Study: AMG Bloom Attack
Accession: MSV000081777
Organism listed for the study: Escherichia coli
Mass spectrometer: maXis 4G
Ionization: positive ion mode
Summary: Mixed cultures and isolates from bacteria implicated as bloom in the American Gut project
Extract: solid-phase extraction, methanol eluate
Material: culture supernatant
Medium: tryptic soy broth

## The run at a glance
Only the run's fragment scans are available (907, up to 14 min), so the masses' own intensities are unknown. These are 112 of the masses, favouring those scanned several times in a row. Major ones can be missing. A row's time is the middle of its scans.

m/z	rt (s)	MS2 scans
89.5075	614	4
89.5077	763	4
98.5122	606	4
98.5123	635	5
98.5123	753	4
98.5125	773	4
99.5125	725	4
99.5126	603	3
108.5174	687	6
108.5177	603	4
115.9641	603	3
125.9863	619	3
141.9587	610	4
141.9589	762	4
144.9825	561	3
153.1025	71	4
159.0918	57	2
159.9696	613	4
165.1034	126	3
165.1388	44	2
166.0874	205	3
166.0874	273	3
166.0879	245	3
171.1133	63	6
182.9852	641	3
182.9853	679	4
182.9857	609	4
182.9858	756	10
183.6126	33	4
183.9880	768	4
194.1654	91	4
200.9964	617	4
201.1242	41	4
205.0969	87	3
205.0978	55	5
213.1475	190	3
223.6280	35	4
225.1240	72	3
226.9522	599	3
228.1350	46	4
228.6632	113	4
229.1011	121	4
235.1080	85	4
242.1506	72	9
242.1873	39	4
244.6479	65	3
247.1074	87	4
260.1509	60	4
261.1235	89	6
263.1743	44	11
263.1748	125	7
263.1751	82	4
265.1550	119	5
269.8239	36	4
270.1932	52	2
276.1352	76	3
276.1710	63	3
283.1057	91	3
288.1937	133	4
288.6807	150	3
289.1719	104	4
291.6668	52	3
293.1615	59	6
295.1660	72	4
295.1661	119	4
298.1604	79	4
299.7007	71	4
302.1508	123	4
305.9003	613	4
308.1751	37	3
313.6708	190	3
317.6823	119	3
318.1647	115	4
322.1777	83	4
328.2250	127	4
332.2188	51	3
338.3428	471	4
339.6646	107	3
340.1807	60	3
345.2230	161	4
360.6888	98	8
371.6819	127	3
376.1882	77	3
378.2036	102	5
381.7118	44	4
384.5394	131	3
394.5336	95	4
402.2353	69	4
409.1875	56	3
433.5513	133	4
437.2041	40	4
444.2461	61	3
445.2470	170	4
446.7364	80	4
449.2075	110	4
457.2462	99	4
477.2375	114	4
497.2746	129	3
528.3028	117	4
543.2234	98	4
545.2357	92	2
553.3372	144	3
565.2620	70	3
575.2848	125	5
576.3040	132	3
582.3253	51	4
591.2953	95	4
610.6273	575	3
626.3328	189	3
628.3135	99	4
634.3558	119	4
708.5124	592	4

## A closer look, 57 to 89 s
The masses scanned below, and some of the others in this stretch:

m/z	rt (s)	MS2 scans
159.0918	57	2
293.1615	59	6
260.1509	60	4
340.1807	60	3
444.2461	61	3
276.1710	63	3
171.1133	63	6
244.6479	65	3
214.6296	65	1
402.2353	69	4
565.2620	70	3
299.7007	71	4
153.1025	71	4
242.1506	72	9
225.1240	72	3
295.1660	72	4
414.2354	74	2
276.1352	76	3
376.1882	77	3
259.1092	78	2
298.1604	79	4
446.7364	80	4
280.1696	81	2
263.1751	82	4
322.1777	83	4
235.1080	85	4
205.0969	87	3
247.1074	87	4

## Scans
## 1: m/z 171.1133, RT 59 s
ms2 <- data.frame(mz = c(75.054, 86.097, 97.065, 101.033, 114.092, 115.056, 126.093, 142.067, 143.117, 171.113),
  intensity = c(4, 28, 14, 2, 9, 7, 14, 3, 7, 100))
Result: C8H15N2O2+; most likely C8H14N2O2 as [M+H]+. No structure assigned. Likely class: Carboxylic acids and derivatives.
Ranked candidates for C8H14N2O2 [M+H]+: 23% CCC(C)C1NC(=O)CNC1=O; 18% 3-(2-methylpropyl)piperazine-2,5-dione, CC(C)CC1NC(=O)CNC1=O; 8% 3,3-diethylpiperazine-2,5-dione, CCC1(CC)NC(=O)CNC1=O; 5% 3-butylpiperazine-2,5-dione, CCCCC1NC(=O)CNC1=O; 46% not listed
Peak formulas, by exact mass: 75.054 C2H7N2O+ loss of C6H8O; 86.097 C5H12N+ loss of C3H3NO2; 97.065 C6H9O+ loss of C2H6N2O; 101.033 C3H5N2O2+ loss of C5H10; 114.092 C6H12NO+ loss of C2H3NO; 126.093 C7H12NO+ loss of CH3NO; 143.117 C7H15N2O+ loss of CO; 171.113 C8H15N2O2+ precursor

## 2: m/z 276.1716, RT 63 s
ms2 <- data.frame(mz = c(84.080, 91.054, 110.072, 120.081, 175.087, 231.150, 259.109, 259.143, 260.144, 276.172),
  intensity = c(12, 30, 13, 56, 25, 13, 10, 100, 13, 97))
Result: The ion is C15H22N3O2+. Likely class: Carboxylic acids and derivatives.
Ranked candidates for C15H21N3O2 [M+H]+: 41% 3-(4-aminobutyl)-6-benzylpiperazine-2,5-dione, NCCCCC1NC(=O)C(Cc2ccccc2)NC1=O; 59% not listed
Peak formulas, by exact mass: 84.080 C5H10N+; 91.054 C7H7+; 120.081 C8H10N+; 175.087 C10H11N2O+; 231.150 C14H19N2O+ loss of CH3NO; 259.143 C15H19N2O2+ loss of NH3; 276.172 C15H22N3O2+ precursor

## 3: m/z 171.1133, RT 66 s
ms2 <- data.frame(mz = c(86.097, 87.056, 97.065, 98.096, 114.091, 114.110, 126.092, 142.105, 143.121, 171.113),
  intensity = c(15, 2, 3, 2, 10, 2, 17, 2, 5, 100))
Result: C8H15N2O2+; most likely C8H14N2O2 as [M+H]+. No structure assigned. Likely class: Carboxylic acids and derivatives.
Ranked candidates for C8H14N2O2 [M+H]+: 19% 3-(2-methylpropyl)piperazine-2,5-dione, CC(C)CC1NC(=O)CNC1=O; 15% CCC(C)C1NC(=O)CNC1=O; 66% not listed
Peak formulas, by exact mass: 86.097 C5H12N+ loss of C3H3NO2; 87.056 C3H7N2O+ loss of C5H8O; 97.065 C6H9O+ loss of C2H6N2O; 98.096 C6H12N+ loss of C2H3NO2; 114.091 C6H12NO+ loss of C2H3NO; 126.092 C7H12NO+ loss of CH3NO; 171.113 C8H15N2O2+ precursor

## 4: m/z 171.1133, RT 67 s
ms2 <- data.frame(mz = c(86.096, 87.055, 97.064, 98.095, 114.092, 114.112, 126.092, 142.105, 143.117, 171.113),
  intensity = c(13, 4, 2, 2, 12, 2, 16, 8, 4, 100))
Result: C8H15N2O2+; most likely C8H14N2O2 as [M+H]+. No structure assigned. Likely class: Carboxylic acids and derivatives.
Ranked candidates for C8H14N2O2 [M+H]+: 19% 3-(2-methylpropyl)piperazine-2,5-dione, CC(C)CC1NC(=O)CNC1=O; 15% CCC(C)C1NC(=O)CNC1=O; 66% not listed
Peak formulas, by exact mass: 86.096 C5H12N+ loss of C3H3NO2; 87.055 C3H7N2O+ loss of C5H8O; 97.064 C6H9O+ loss of C2H6N2O; 98.095 C6H12N+ loss of C2H3NO2; 114.092 C6H12NO+ loss of C2H3NO; 126.092 C7H12NO+ loss of CH3NO; 143.117 C7H15N2O+ loss of CO; 171.113 C8H15N2O2+ precursor

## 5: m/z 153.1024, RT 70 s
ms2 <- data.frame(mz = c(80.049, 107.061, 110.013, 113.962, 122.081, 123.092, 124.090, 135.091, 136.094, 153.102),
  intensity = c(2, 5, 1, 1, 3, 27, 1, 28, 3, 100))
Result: C8H13N2O+; most likely C8H12N2O as [M+H]+. No structure assigned.
Peak formulas, by exact mass: 80.049 C5H6N+ loss of C3H7NO; 107.061 C6H7N2+ loss of C2H6O; 123.092 C7H11N2+ loss of CH2O; 135.091 C8H11N2+ loss of H2O; 153.102 C8H13N2O+ precursor

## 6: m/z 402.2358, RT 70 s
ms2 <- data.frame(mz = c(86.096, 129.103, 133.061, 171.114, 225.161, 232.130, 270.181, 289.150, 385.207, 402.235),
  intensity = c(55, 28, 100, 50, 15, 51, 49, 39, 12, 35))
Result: C17H32N5O6+; most likely C17H31N5O6 as [M+H]+. No structure assigned. Likely class: Polypeptides.
Ranked candidates for C17H31N5O6 [M+H]+: 7% CCC(C)C(N)C(=O)NCC(=O)NC(C(=O)NC(CC(N)=O)C(=O)O)C(C)C (in silico); 5% CC(C)CC(N)C(=O)NCC(=O)NC(C(=O)NC(CC(N)=O)C(=O)O)C(C)C (in silico); 88% not listed
Peak formulas, by exact mass: 86.096 C5H12N+; 129.103 C6H13N2O+; 133.061 C4H9N2O3+; 171.114 C8H15N2O2+; 225.161 C12H21N2O2+; 232.130 C9H18N3O4+; 270.181 C13H24N3O3+; 289.150 C11H21N4O5+; 385.207 C17H29N4O6+ loss of NH3; 402.235 C17H32N5O6+ precursor

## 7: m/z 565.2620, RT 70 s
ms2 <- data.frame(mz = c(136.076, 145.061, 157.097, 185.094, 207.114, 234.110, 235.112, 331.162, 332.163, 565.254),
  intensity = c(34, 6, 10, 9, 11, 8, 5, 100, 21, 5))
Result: C25H37N6O9+; most likely C25H36N6O9 as [M+H]+. No structure assigned. Likely class: Polypeptides.
Ranked candidates for C25H36N6O9 [M+H]+: 10% CC(N)C(=O)NC(Cc1ccc(O)cc1)C(=O)N1CCCC1C(=O)NC(CO)C(=O)NCC(=O)NC(C)C(=O)O (in silico); 3% CC(NC(=O)CNC(=O)C(CO)NC(=O)C1CCCN1C(=O)C(C)NC(=O)C(N)Cc1ccc(O)cc1)C(=O)O (in silico); 87% not listed
Peak formulas, by exact mass: 136.076 C8H10NO+; 145.061 C5H9N2O3+; 157.097 C7H13N2O2+; 207.114 C11H15N2O2+; 565.254 C25H37N6O9+ precursor

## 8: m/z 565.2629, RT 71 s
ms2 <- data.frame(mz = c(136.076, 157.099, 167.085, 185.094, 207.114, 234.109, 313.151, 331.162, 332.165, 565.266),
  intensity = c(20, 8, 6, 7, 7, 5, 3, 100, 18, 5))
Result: C25H37N6O9+; most likely C25H36N6O9 as [M+H]+. No structure assigned. Likely class: Polypeptides.
Ranked candidates for C25H36N6O9 [M+H]+: 10% CC(N)C(=O)NC(Cc1ccc(O)cc1)C(=O)N1CCCC1C(=O)NC(CO)C(=O)NCC(=O)NC(C)C(=O)O (in silico); 3% CC(NC(=O)CNC(=O)C(CO)NC(=O)C1CCCN1C(=O)C(C)NC(=O)C(N)Cc1ccc(O)cc1)C(=O)O (in silico); 87% not listed
Peak formulas, by exact mass: 136.076 C8H10NO+; 167.085 C13H11+; 207.114 C11H15N2O2+; 234.109 C8H16N3O5+; 565.266 C25H37N6O9+ precursor

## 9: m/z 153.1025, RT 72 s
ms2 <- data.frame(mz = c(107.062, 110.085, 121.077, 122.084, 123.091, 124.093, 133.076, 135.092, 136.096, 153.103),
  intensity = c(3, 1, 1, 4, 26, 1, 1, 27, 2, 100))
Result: C8H13N2O+; most likely C8H12N2O as [M+H]+. No structure assigned.
Peak formulas, by exact mass: 107.062 C6H7N2+ loss of C2H6O; 123.091 C7H11N2+ loss of CH2O; 135.092 C8H11N2+ loss of H2O; 153.103 C8H13N2O+ precursor

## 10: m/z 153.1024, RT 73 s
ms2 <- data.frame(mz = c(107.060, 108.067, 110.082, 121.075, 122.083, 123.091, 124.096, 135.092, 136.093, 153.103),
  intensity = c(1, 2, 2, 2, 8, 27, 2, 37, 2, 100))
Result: C8H13N2O+; most likely C8H12N2O as [M+H]+. No structure assigned.
Peak formulas, by exact mass: 121.075 C7H9N2+ loss of CH4O; 123.091 C7H11N2+ loss of CH2O; 135.092 C8H11N2+ loss of H2O; 153.103 C8H13N2O+ precursor

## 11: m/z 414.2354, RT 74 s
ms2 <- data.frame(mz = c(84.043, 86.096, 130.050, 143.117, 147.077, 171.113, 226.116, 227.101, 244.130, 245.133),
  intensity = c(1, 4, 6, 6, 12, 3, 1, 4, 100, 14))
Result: C18H32N5O6+; most likely C18H31N5O6 as [M+H]+. No structure assigned. Likely class: Polypeptides.
Ranked candidates for C18H31N5O6 [M+H]+: 11% CCC(C)C(NC(=O)CN)C(=O)N1CCCC1C(=O)NC(CCC(N)=O)C(=O)O (in silico); 5% CC(C)CC(NC(=O)CN)C(=O)N1CCCC1C(=O)NC(CCC(N)=O)C(=O)O (in silico); 84% not listed
Peak formulas, by exact mass: 86.096 C5H12N+; 130.050 C5H8NO3+; 143.117 C7H15N2O+; 147.077 C5H11N2O3+; 244.130 C10H18N3O4+

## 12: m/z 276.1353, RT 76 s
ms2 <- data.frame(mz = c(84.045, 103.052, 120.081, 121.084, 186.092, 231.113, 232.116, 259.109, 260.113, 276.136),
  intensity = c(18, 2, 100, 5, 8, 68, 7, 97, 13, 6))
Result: The ion is C14H18N3O3+. Likely class: Carboxylic acids and derivatives.
Peak formulas, by exact mass: 84.045 C4H6NO+; 120.081 C8H10N+; 186.092 C12H12NO+ loss of C2H6N2O2; 231.113 C13H15N2O2+ loss of CH3NO; 259.109 C14H15N2O3+ loss of NH3; 276.136 C14H18N3O3+ precursor

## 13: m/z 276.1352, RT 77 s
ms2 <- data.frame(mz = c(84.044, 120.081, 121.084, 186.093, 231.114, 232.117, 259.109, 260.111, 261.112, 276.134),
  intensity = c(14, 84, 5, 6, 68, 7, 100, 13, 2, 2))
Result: The ion is C14H18N3O3+. Likely class: Carboxylic acids and derivatives.
Peak formulas, by exact mass: 84.044 C4H6NO+; 120.081 C8H10N+; 231.114 C13H15N2O2+ loss of CH3NO; 259.109 C14H15N2O3+ loss of NH3; 276.134 C14H18N3O3+ precursor

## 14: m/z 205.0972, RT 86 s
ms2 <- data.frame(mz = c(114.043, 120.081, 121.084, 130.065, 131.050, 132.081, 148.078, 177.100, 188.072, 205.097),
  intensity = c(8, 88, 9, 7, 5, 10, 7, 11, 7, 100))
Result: The ion is C11H13N2O2+. Likely class: Carboxylic acids and derivatives.
Peak formulas, by exact mass: 120.081 C8H10N+ loss of C3H3NO2; 130.065 C9H8N+ loss of C2H5NO2; 131.050 C9H7O+ loss of C2H6N2O; 132.081 C9H10N+ loss of C2H3NO2; 188.072 C11H10NO2+ loss of NH3; 205.097 C11H13N2O2+ precursor

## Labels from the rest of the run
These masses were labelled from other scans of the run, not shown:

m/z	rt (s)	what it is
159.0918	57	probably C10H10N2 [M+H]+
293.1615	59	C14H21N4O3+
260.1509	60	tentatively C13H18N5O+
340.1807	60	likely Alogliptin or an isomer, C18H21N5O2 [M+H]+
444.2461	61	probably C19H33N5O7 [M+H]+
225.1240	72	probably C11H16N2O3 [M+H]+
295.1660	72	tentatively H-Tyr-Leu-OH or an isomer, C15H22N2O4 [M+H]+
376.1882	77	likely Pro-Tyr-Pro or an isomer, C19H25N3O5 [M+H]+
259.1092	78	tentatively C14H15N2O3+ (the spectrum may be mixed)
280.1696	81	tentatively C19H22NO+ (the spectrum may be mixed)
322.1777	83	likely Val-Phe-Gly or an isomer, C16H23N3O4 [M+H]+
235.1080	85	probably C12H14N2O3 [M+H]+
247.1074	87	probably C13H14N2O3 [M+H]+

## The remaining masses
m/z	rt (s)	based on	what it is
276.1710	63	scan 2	C15H22N3O2+
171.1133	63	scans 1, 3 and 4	probably C8H14N2O2 [M+H]+
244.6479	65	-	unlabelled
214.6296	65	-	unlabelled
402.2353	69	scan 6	probably C17H31N5O6 [M+H]+
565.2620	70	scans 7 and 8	probably C25H36N6O9 [M+H]+
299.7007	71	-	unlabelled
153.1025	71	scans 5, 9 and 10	probably C8H12N2O [M+H]+
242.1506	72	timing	probably [M+NH4]+ of the molecule that gives 225.1240 (C11H16N2O3)
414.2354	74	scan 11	probably C18H31N5O6 [M+H]+
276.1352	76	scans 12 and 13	C14H18N3O3+
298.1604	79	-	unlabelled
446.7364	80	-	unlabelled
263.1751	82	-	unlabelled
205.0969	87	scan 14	C11H13N2O2+

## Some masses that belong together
- At 72 s, 2 masses probably come from one molecule, C11H16N2O3: 225.1240 [M+H]+ and 242.1506 [M+NH4]+.